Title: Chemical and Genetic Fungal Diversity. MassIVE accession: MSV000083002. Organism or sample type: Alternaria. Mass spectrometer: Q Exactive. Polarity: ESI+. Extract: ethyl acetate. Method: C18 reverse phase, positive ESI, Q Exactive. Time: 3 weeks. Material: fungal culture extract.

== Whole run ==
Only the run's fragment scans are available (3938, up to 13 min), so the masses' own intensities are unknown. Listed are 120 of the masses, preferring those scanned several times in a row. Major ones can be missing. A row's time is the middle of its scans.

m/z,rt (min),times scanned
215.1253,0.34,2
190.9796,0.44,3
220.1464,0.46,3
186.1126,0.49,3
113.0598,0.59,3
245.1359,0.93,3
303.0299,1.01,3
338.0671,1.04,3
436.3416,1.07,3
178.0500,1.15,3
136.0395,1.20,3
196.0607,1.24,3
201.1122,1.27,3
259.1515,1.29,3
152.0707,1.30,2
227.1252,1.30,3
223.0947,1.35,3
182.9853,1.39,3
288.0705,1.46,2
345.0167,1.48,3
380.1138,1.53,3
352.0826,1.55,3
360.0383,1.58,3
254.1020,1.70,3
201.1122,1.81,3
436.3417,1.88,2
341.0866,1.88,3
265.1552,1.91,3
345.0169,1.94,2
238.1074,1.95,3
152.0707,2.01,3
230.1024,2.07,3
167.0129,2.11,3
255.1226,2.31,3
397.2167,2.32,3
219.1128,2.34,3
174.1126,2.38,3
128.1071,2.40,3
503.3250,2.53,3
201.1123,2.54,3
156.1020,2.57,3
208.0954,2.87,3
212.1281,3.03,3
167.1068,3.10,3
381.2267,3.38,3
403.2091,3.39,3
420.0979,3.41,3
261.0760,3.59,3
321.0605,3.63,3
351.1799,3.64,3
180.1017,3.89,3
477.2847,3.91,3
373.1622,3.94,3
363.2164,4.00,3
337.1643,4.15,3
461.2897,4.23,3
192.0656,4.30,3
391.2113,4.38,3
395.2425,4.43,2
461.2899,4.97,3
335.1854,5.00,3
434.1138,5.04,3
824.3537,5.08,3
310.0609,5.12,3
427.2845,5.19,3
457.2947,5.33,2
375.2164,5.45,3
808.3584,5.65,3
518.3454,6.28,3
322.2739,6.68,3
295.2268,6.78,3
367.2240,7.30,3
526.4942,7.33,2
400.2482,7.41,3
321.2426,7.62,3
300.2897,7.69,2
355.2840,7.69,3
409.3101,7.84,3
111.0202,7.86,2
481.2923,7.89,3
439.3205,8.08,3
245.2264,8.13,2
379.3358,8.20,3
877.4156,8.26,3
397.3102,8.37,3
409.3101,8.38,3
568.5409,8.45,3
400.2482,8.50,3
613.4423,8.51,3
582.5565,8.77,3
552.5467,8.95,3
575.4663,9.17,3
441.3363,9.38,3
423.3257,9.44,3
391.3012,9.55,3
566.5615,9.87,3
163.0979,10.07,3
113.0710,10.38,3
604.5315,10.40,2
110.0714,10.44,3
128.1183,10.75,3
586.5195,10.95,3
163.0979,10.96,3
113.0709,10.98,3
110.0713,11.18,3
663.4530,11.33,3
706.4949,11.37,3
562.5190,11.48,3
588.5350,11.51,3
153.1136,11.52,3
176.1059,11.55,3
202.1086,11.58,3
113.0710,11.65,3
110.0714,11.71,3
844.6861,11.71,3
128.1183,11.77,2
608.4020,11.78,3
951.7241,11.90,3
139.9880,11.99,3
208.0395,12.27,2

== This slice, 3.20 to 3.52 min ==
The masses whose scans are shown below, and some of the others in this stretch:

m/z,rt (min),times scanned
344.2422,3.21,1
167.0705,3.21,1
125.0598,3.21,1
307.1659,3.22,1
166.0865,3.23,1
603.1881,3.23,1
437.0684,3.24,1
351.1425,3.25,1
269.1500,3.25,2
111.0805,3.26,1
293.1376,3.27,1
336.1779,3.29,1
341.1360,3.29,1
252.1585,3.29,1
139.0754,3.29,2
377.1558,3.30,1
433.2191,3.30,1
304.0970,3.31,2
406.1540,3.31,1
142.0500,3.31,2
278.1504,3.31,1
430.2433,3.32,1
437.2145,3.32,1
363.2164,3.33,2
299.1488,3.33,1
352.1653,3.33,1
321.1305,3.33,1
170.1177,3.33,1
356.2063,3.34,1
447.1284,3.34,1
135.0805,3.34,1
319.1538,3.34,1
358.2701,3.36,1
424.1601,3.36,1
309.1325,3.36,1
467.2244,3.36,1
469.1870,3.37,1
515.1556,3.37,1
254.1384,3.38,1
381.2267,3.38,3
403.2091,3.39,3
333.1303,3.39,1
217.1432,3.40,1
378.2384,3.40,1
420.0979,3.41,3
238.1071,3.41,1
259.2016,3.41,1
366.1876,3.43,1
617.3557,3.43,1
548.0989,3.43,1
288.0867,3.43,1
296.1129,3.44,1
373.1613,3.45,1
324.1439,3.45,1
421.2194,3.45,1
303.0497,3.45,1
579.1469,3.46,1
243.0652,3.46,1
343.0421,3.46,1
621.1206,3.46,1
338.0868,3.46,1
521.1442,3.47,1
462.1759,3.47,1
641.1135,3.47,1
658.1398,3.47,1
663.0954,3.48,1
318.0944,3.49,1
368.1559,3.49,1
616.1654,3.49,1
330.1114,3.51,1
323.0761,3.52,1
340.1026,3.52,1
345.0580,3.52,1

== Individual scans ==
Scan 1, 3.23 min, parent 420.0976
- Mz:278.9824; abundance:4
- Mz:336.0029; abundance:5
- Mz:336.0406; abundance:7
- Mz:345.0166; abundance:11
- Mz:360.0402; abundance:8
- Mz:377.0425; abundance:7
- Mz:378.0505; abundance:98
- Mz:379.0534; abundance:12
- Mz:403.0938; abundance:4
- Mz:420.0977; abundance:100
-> Reads as iron adduct ion (FeC18H24N2O6+). Estimated probability 0.83.

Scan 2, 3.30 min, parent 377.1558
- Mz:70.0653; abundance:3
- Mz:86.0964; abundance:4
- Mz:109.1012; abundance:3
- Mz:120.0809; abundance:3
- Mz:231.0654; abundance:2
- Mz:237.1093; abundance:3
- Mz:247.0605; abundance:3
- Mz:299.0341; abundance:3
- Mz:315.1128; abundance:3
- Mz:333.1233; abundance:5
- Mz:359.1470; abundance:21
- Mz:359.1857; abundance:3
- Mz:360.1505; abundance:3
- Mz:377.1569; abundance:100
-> Fragments with one fitting formula: 120.0809 C8H10N+, 109.1012 C8H13+, 86.0964 C5H12N+, 70.0653 C4H8N+. Often a marker: 86.0964 (leucine or isoleucine immonium); isomers are possible. Formula candidates: C16H29N2O4S2+, score 0.08. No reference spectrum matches.

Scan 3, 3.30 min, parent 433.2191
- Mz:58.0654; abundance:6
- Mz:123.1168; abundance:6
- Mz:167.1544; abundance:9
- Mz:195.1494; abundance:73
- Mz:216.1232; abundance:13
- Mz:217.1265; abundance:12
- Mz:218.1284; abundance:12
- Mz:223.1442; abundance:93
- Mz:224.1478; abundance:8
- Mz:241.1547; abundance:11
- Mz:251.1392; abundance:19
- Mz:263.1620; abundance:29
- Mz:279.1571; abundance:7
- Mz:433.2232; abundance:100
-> Fragments with one fitting formula: 167.1544 C10H19N2+, 123.1168 C9H15+, 58.0654 C3H8N+. Formula candidates: C20H29N6O5+, score 0.27. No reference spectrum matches.

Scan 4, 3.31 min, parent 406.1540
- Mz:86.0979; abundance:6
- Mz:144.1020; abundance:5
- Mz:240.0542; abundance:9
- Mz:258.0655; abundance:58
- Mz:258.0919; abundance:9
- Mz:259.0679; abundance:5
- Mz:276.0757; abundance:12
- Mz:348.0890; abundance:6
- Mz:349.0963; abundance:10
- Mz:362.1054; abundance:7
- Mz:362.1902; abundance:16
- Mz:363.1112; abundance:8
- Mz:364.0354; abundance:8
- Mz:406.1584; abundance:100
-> Fragments with one fitting formula: 144.1020 C7H14NO2+. Formula: undetermined. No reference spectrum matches.

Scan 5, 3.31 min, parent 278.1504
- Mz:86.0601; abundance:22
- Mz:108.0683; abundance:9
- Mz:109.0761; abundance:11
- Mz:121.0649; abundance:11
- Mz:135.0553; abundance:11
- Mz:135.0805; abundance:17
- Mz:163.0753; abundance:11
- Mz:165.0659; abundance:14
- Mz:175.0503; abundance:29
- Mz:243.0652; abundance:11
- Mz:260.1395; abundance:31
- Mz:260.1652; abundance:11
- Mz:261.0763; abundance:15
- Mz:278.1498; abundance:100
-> Losses from the precursor: H2O to 260.1395. Formula candidates: C14H20N3O3+, score 0.79. Top candidate: [M+H]+ of C14H19N3O3. Under C14H20N3O3+: assigned ions: 260.1395 C14H18N3O2+, 175.0503 C9H7N2O2+, 165.0659 C8H9N2O2+, 163.0753 C10H11O2+, 135.0805 C9H11O+, 135.0553 C7H7N2O+, 121.0649 C8H9O+, 109.0761 C6H9N2+, 86.0601 C4H8NO+. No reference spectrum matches.

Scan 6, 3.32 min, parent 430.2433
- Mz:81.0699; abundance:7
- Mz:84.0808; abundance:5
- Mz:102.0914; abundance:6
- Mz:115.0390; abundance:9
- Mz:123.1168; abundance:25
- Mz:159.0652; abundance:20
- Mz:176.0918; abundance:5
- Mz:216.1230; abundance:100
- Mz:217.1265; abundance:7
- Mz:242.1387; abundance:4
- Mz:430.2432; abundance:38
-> Likely COC(=O)CCC(=O)OCCN1C(C)(C)CC(OC(=O)CCC(=O)OC)CC1(C)C (C21H35NO8, [M+H]+). Estimated probability 0.78.
Chance of each structure for C21H35NO8 [M+H]+: COC(=O)CCC(=O)OCCN1C(C)(C)CC(OC(=O)CCC(=O)OC)CC1(C)C (78%); none of these (22%)
Assigned peaks: 81.0699: C6H9+; 84.0808: C5H10N+ tetrahydropyridinium (piperidine type); 102.0914: C5H12NO+; 115.0390: C5H7O3+ from *C(=O)CCC(=O)OC; 123.1168: C9H15+; 159.0652: C7H11O4+ from *CCOC(=O)CCC(=O)OC; 176.0918: C7H14NO4+; 216.1230: C10H18NO4+; 242.1387: C12H20NO4+; 430.2432: C21H36NO8+ (precursor)

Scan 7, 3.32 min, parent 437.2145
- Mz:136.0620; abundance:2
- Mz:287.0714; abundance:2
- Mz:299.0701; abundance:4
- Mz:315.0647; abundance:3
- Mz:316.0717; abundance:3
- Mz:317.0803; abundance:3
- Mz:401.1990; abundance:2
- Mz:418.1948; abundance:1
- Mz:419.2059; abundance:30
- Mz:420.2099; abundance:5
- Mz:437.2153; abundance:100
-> C21H34NaO8+; most likely C21H34O8 as [M+Na]+. No structure assigned.

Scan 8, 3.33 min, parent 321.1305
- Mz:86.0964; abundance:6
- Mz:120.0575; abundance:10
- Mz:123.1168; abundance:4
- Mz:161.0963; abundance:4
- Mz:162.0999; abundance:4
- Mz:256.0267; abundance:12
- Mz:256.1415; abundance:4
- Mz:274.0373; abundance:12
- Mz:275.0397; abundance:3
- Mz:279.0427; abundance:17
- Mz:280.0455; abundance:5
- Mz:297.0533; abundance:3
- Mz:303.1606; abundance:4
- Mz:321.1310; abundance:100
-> Fragments with one fitting formula: 123.1168 C9H15+, 86.0964 C5H12N+. Often a marker: 86.0964 (leucine or isoleucine immonium); isomers are possible. Formula: undetermined. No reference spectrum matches.

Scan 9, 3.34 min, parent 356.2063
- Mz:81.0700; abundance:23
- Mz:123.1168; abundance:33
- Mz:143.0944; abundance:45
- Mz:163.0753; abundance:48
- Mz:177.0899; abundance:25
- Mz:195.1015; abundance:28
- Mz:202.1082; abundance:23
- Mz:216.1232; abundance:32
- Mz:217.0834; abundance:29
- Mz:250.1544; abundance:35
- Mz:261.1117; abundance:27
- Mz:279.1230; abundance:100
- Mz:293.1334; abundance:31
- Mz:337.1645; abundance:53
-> Best ion formula, uncertain: C18H30NO6+. A better scan would help confirm this. Estimated probability 0.87.
Assigned peaks: 81.0700: C6H9+; 123.1168: C9H15+; 163.0753: C10H11O2+; 195.1015: C11H15O3+; 202.1082: C9H16NO4+; 216.1232: C10H18NO4+; 261.1117: C15H17O4+; 279.1230: C15H19O5+

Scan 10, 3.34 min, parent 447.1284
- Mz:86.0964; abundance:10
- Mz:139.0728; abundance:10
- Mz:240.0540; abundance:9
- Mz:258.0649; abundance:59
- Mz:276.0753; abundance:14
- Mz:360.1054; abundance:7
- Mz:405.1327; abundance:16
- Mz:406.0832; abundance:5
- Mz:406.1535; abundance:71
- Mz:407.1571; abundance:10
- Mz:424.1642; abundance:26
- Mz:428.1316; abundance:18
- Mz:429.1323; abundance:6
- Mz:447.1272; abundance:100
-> Best ion formula, uncertain: C21H20N4NaO6+. This ion alone may not settle the call.

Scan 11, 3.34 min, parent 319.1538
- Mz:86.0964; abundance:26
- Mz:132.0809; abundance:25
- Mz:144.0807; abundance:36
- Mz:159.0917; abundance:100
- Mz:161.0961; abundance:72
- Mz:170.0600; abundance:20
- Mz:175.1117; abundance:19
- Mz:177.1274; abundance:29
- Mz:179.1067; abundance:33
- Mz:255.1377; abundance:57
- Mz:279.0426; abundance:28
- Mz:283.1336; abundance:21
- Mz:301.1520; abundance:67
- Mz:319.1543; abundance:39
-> Losses from the precursor: 2 H2O to 283.1336, CH2O2 + H2O to 255.1377. Fragments with one fitting formula: 159.0917 C10H11N2+, 144.0807 C10H10N+, 132.0809 C9H10N+, 86.0964 C5H12N+. Often a marker: 159.0917 (tryptophan immonium), 86.0964 (leucine or isoleucine immonium); isomers are possible. Formula: undetermined. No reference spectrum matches.

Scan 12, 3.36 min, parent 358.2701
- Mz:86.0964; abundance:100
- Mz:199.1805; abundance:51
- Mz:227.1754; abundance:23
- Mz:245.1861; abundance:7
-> C18H36N3O4+; most likely C18H35N3O4 as [M+H]+. No structure assigned. Estimated probability 0.98.
Chance of each structure for C18H35N3O4 [M+H]+: Leu-leu-leu, CC(C)CC(N)C(=O)NC(CC(C)C)C(=O)NC(CC(C)C)C(=O)O (15%); Ile-Ile-Ile, CCC(C)C(N)C(=O)NC(C(=O)NC(C(=O)O)C(C)CC)C(C)CC (4%); none of these (81%)
Assigned peaks: 86.0964: C5H12N+; 199.1805: C11H23N2O+; 227.1754: C12H23N2O2+; 245.1861: C12H25N2O3+

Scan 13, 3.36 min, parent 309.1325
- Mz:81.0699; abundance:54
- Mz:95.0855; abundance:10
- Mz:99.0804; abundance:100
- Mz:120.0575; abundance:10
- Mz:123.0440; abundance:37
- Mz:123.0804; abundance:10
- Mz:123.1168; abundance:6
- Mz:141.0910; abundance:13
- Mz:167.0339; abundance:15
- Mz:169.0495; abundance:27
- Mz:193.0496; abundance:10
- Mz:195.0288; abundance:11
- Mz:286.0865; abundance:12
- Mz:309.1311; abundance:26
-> [M+H]+ of C16H20O6; best candidate, uncertain: 11-Hydroxycurvularin, CC1CCCC(O)CC(=O)c2c(O)cc(O)cc2CC(=O)O1. Estimated probability 0.67.
Chance of each structure for C16H20O6 [M+H]+: 11-Hydroxycurvularin, CC1CCCC(O)CC(=O)c2c(O)cc(O)cc2CC(=O)O1 (67%); Curvulone C, CC1CCCC(CC(=O)c2c(O)cc(O)cc2CC(=O)O)O1 (9%); Sumalactone D, CC(O)C1CCCCC(=O)c2c(O)cc(O)cc2CC(=O)O1 (4%); none of these (20%)
Assigned peaks: 81.0699: C6H9+; 95.0855: C7H11+; 99.0804: C6H11O+; 120.0575: C8H8O+•; 123.0440: C7H7O2+; 123.0804: C8H11O+; 123.1168: C9H15+; 141.0910: C8H13O2+; 167.0339: C8H7O4+; 169.0495: C8H9O4+; 193.0496: C10H9O4+; 195.0288: C9H7O5+; 309.1311: C16H21O6+ (precursor)

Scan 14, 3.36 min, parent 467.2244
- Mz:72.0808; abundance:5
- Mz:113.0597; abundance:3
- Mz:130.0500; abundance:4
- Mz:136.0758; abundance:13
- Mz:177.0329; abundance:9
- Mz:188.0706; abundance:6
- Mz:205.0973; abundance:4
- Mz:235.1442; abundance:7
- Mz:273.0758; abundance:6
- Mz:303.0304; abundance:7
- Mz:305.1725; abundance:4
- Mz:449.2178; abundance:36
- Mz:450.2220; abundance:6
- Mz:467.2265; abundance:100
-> Ion formula C22H36NaO9+; adduct and structure open. A better scan would help confirm this.

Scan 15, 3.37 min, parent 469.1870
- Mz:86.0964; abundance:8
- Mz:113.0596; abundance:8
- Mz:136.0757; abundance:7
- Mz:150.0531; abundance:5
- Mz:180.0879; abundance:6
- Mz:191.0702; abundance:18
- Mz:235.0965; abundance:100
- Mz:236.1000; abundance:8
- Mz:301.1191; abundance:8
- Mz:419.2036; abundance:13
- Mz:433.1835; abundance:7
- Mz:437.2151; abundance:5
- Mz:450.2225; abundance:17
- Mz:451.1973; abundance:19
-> Best ion formula, uncertain: C26H29O8+. Estimated probability 0.81.
Assigned peaks: 113.0596: C6H9O2+; 191.0702: C11H11O3+; 235.0965: C13H15O4+

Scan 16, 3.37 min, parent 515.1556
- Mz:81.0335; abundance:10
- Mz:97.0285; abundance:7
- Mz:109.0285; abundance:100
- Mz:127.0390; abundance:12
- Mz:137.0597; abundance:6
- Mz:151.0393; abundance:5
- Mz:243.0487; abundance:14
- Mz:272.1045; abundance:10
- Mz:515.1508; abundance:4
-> Fragments with one fitting formula: 127.0390 C6H7O3+, 109.0285 C6H5O2+, 97.0285 C5H5O2+, 81.0335 C5H5O+. Formula: undetermined. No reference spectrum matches.

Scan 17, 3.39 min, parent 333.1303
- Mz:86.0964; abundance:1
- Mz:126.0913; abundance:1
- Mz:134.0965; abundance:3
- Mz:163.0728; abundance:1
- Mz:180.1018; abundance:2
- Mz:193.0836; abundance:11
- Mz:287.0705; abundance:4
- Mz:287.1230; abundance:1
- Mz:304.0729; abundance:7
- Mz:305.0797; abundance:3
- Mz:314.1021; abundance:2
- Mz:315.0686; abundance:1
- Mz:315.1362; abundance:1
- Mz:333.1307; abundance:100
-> Best ion formula, uncertain: C16H22NaO6+.

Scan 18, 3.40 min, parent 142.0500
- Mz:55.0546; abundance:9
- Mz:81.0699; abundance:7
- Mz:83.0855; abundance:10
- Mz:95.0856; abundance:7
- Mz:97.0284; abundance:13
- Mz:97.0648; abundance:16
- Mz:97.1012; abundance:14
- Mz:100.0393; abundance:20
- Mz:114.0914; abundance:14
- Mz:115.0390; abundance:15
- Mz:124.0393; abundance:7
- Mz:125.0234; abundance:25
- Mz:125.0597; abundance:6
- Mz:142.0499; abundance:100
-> Ion formula C6H8NO3+; adduct and structure open. A better scan would help confirm this. Estimated probability 0.96.
Assigned peaks: 55.0546: C4H7+ (loss of C2HNO3); 97.0284: C5H5O2+ (loss of CH3NO); 100.0393: C4H6NO2+ (loss of C2H2O); 115.0390: C5H7O3+ (loss of HCN); 124.0393: C6H6NO2+ (loss of H2O); 125.0234: C6H5O3+ (loss of NH3); 142.0499: C6H8NO3+ (precursor)

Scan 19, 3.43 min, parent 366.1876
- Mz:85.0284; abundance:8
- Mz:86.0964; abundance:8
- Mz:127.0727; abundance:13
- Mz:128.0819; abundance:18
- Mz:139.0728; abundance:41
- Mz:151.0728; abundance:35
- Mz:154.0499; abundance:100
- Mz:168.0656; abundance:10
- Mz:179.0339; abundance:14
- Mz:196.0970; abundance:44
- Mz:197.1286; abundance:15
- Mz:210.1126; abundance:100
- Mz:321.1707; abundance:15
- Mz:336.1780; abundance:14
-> Losses from the precursor: CH2O to 336.1780. Fragments with one fitting formula: 168.0656 C8H10NO3+, 154.0499 C7H8NO3+, 128.0819 C5H10N3O+, 86.0964 C5H12N+, 85.0284 C4H5O2+. Formula candidates: C15H24N7O4+, score 0.19. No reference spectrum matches.

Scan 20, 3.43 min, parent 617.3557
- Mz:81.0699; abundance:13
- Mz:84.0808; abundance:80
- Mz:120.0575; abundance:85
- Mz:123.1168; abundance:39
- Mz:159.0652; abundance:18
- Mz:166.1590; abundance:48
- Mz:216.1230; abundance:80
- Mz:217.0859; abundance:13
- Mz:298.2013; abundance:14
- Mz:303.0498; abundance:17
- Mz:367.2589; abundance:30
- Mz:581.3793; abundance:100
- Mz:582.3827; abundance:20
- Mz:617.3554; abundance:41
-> Losses from the precursor: HCl to 581.3793. Fragments with one fitting formula: 166.1590 C11H20N+, 159.0652 C7H11O4+, 123.1168 C9H15+, 84.0808 C5H10N+, 81.0699 C6H9+. Often a marker: 84.0808 (lysine or pipecolate immonium); isomers are possible. Formula: undetermined. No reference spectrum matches.

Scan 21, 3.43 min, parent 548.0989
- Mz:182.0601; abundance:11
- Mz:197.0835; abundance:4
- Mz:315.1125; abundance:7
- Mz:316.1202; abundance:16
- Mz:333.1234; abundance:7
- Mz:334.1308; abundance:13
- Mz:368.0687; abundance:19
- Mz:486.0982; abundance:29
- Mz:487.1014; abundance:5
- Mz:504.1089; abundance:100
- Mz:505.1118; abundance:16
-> Losses from the precursor: CO2 to 504.1089. Formula candidates: C23H27KNO10S+, score 0.10. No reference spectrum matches.

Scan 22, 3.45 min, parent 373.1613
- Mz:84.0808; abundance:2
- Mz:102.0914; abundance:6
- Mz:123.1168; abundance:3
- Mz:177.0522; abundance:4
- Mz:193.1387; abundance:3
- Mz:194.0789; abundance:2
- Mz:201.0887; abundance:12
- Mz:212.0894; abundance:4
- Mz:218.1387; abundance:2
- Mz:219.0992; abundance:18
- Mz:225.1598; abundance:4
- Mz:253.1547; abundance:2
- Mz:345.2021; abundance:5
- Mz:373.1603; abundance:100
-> Fragments with one fitting formula: 123.1168 C9H15+, 102.0914 C5H12NO+, 84.0808 C5H10N+. Formula: undetermined. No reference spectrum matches.

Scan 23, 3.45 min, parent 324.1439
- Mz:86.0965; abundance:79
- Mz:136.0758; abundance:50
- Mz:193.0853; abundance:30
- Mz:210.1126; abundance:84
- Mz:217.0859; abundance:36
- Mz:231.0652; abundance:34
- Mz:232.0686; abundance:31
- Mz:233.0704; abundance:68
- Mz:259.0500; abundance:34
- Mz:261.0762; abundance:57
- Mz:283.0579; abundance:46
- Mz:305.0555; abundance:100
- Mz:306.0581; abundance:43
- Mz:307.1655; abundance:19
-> Likely metal adduct ion. Estimated probability 0.55.

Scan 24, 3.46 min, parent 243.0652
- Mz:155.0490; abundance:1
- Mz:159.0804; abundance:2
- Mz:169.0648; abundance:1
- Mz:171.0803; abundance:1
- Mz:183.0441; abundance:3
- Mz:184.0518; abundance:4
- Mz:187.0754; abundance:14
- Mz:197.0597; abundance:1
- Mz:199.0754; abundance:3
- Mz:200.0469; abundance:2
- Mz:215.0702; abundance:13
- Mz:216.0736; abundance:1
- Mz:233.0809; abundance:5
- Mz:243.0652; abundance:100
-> C14H11O4+; most likely C14H10O4 as [M+H]+. No structure assigned. Estimated probability 0.90.
Assigned peaks: 155.0490: C11H7O+ (loss of C3H4O3); 159.0804: C11H11O+ (loss of C3O3); 169.0648: C12H9O+ (loss of C2H2O3); 171.0803: C12H11O+ (loss of C2O3); 183.0441: C12H7O2+ (loss of C2H4O2); 184.0518: C12H8O2+•; 187.0754: C12H11O2+ (loss of C2O2); 197.0597: C13H9O2+ (loss of CH2O2); 199.0754: C13H11O2+ (loss of CO2); 200.0469: C12H8O3+•; 215.0702: C13H11O3+ (loss of CO); 243.0652: C14H11O4+ (precursor)

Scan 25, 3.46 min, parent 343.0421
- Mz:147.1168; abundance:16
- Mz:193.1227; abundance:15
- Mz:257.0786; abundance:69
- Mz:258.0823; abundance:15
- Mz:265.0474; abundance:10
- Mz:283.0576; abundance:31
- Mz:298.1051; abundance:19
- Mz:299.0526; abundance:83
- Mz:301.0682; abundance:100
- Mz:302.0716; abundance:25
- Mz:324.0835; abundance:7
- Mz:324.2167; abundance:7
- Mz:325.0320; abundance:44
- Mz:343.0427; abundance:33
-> C15H12NaO8+; most likely C15H12O8 as [M+Na]+. No structure assigned. Some main peaks are unassigned, so the spectrum may be mixed.

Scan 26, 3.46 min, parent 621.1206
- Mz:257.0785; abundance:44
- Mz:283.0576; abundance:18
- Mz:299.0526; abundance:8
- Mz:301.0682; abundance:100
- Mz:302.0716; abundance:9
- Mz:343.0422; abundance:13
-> Best ion formula, uncertain: C29H26NaO14+. This ion alone may not settle the call. Estimated probability 0.73.
Assigned peaks: 257.0785: C13H14NaO4+; 283.0576: C14H12NaO5+; 299.0526: C14H12NaO6+; 301.0682: C14H14NaO6+; 343.0422: C15H12NaO8+

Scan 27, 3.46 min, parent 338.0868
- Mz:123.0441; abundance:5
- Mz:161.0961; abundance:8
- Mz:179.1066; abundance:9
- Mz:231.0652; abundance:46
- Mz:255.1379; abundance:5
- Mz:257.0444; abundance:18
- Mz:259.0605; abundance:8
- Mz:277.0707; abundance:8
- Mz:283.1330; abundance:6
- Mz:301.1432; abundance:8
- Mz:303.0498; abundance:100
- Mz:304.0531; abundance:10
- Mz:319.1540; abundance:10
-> Comes out with scan 25, and together they fit one molecule, C15H12O8, as [M+Na]+ there and [M+NH4]+ here. [M+NH4]+ of C15H12O8; a weak lead is alternarian acid, COc1cc(O)c(C(=O)O)c(-c2c(C)cc(C(=O)O)oc2=O)c1 or something close to it. Estimated probability 0.60.
Chance of each structure for C15H12O8 [M+NH4]+: alternarian acid, COc1cc(O)c(C(=O)O)c(-c2c(C)cc(C(=O)O)oc2=O)c1 (40%); COc1cc(O)cc(-c2c(C)cc(C(=O)O)oc2=O)c1C(=O)O (6%); COc1cc(O)c2c(=O)oc(C(=O)O)c(C(C)=CC(=O)O)c2c1 (5%); COc1cc(O)c(C(=O)O)c(-c2c(C)cc(=O)oc2C(=O)O)c1 (3%); none of these (46%)
Assigned peaks: 123.0441: C7H7O2+; 161.0961: C11H13O+; 231.0652: C13H11O4+; 257.0444: C14H9O5+; 259.0605: C14H11O5+ (loss of CH5NO3); 277.0707: C14H13O6+ (loss of CH3NO2); 303.0498: C15H11O7+ (loss of H2O + NH3)

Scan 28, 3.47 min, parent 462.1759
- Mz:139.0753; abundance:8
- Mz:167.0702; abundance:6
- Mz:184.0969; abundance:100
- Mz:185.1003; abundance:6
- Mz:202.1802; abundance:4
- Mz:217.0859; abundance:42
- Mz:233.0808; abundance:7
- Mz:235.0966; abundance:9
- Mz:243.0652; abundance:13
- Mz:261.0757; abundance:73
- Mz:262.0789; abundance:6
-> C23H28NO9+; most likely C23H27NO9 as [M+H]+. No structure assigned. Estimated probability 0.81.
Assigned peaks: 139.0753: C8H11O2+; 167.0702: C9H11O3+; 184.0969: C9H14NO3+; 217.0859: C13H13O3+; 233.0808: C13H13O4+; 235.0966: C13H15O4+; 243.0652: C14H11O4+; 261.0757: C14H13O5+

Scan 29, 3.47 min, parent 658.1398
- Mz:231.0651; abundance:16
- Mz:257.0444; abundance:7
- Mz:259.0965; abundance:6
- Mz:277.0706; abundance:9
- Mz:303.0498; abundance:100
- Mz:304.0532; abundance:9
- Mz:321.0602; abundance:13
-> Elutes with scan 27, and together they fit one molecule, C15H12O8, as [M+NH4]+ there and [2M+NH4]+ here. The ion is then C30H28NO16+.
Assigned peaks: 231.0651: C13H11O4+; 257.0444: C14H9O5+; 259.0965: C15H15O4+; 277.0706: C14H13O6+; 303.0498: C15H11O7+; 321.0602: C15H13O8+

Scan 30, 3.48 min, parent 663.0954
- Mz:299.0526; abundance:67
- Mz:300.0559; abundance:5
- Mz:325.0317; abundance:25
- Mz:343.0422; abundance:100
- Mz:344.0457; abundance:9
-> Appears at about the same time as scan 27, and the two masses fit one molecule, C15H12O8, as [M+NH4]+ there and [2M+Na]+ here. That would make the ion C30H24NaO16+.
Assigned peaks: 299.0526: C14H12NaO6+; 325.0317: C15H10NaO7+; 343.0422: C15H12NaO8+

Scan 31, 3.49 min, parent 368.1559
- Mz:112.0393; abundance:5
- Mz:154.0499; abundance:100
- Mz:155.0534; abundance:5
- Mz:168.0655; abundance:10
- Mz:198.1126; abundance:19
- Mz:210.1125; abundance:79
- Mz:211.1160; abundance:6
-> Fragments with one fitting formula: 168.0655 C8H10NO3+, 154.0499 C7H8NO3+. Formula: undetermined. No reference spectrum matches.

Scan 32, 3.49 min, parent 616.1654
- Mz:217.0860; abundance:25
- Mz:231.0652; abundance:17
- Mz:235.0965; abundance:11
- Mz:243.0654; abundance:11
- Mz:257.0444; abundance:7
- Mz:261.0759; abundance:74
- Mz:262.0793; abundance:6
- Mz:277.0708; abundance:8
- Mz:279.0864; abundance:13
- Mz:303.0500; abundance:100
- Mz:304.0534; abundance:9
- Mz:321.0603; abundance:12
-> C29H30NO14+; most likely C29H26O14 as [M+NH4]+. No structure assigned. A better scan would help confirm this. Estimated probability 0.77.
Assigned peaks: 217.0860: C13H13O3+; 231.0652: C13H11O4+; 235.0965: C13H15O4+; 243.0654: C14H11O4+; 257.0444: C14H9O5+; 261.0759: C14H13O5+; 277.0708: C14H13O6+; 279.0864: C14H15O6+; 303.0500: C15H11O7+; 321.0603: C15H13O8+

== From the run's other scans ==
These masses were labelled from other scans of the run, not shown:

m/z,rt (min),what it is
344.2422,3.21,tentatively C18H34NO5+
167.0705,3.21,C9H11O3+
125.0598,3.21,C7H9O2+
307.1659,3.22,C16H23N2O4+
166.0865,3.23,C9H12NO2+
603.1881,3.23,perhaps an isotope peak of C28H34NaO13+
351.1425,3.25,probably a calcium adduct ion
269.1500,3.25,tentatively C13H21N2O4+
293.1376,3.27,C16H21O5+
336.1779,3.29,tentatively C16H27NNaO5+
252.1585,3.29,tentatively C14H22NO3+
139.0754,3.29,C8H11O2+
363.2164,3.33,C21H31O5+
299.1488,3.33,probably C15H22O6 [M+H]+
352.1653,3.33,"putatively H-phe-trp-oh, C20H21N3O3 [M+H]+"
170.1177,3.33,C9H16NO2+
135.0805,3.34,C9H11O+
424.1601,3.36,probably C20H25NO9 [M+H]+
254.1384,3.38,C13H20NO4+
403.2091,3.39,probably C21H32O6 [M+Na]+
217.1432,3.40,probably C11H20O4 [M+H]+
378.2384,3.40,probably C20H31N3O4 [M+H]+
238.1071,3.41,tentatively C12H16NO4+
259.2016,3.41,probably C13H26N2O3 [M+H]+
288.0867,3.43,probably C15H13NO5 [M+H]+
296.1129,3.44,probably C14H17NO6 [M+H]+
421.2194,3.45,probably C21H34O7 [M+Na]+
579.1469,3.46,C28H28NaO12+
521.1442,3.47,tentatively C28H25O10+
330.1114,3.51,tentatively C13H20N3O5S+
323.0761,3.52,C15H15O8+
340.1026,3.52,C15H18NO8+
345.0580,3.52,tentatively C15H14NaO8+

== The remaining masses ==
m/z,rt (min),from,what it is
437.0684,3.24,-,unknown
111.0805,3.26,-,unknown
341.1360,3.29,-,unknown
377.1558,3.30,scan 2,unknown
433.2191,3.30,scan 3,unknown
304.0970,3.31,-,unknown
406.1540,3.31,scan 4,unknown
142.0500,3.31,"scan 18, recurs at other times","probably C6H8NO3+ (perhaps background, or a peak's tail)"
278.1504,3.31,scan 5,unknown
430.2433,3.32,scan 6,"likely COC(=O)CCC(=O)OCCN1C(C)(C)CC(OC(=O)CCC(=O)OC)CC1(C)C, C21H35NO8 [M+H]+, usually a lab contaminant"
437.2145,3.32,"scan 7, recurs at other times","probably C21H34O8 [M+Na]+ (perhaps background, or a peak's tail)"
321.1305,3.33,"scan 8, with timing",probably [M+Na]+ of the molecule that gives 299.1488 (C15H22O6)
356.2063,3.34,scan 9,tentatively C18H30NO6+
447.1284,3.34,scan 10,tentatively C21H20N4NaO6+
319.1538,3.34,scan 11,unknown
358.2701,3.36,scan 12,probably C18H35N3O4 [M+H]+
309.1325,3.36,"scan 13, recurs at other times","tentatively 11-Hydroxycurvularin, C16H20O6 [M+H]+ (perhaps background, or a peak's tail)"
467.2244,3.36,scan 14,probably C22H36NaO9+
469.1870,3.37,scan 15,tentatively C26H29O8+
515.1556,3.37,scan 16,unknown
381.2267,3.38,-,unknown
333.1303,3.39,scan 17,tentatively C16H22NaO6+
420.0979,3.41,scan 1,probably an iron adduct ion
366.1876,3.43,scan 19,unknown
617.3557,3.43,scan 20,unknown
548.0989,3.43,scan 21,unknown
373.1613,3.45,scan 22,unknown
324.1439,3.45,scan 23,probably a metal adduct ion
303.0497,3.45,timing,probably [M+H-H2O]+ of the molecule that gives 338.0868 (tentatively alternarian acid or an isomer)
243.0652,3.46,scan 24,probably C14H10O4 [M+H]+
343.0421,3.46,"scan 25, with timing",probably [M+Na]+ of the molecule that gives 338.0868 (tentatively alternarian acid or an isomer)
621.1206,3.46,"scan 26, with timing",probably [M+Na]+ of the molecule that gives 616.1654 (C29H26O14)
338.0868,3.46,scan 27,"tentatively alternarian acid or an isomer, C15H12O8 [M+NH4]+"
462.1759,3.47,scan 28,probably C23H27NO9 [M+H]+
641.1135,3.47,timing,probably [2M+H]+ of the molecule that gives 338.0868 (tentatively alternarian acid or an isomer)
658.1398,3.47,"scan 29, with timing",probably [2M+NH4]+ of the molecule that gives 338.0868 (tentatively alternarian acid or an isomer)
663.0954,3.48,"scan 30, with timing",probably [2M+Na]+ of the molecule that gives 338.0868 (tentatively alternarian acid or an isomer)
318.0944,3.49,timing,probably [M+Na]+ of the molecule that gives 296.1129 (C14H17NO6)
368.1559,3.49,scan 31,unknown
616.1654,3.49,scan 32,probably C29H26O14 [M+NH4]+

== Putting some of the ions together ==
- At 3.33 min, 2 masses probably come from one molecule, C15H22O6: 299.1488 [M+H]+ and 321.1305 [M+Na]+.
- At 3.44 min, 2 masses probably come from one molecule, C14H17NO6: 296.1129 [M+H]+ and 318.0944 [M+Na]+.
- At 3.46 min, 6 masses probably come from one molecule, tentatively alternarian acid or an isomer (C15H12O8): 338.0868 [M+NH4]+, 343.0421 [M+Na]+, 303.0497 [M+H-H2O]+, 641.1135 [2M+H]+, 663.0954 [2M+Na]+ and 658.1398 [2M+NH4]+.
- At 3.49 min, 2 masses probably come from one molecule, C29H26O14: 616.1654 [M+NH4]+ and 621.1206 [M+Na]+.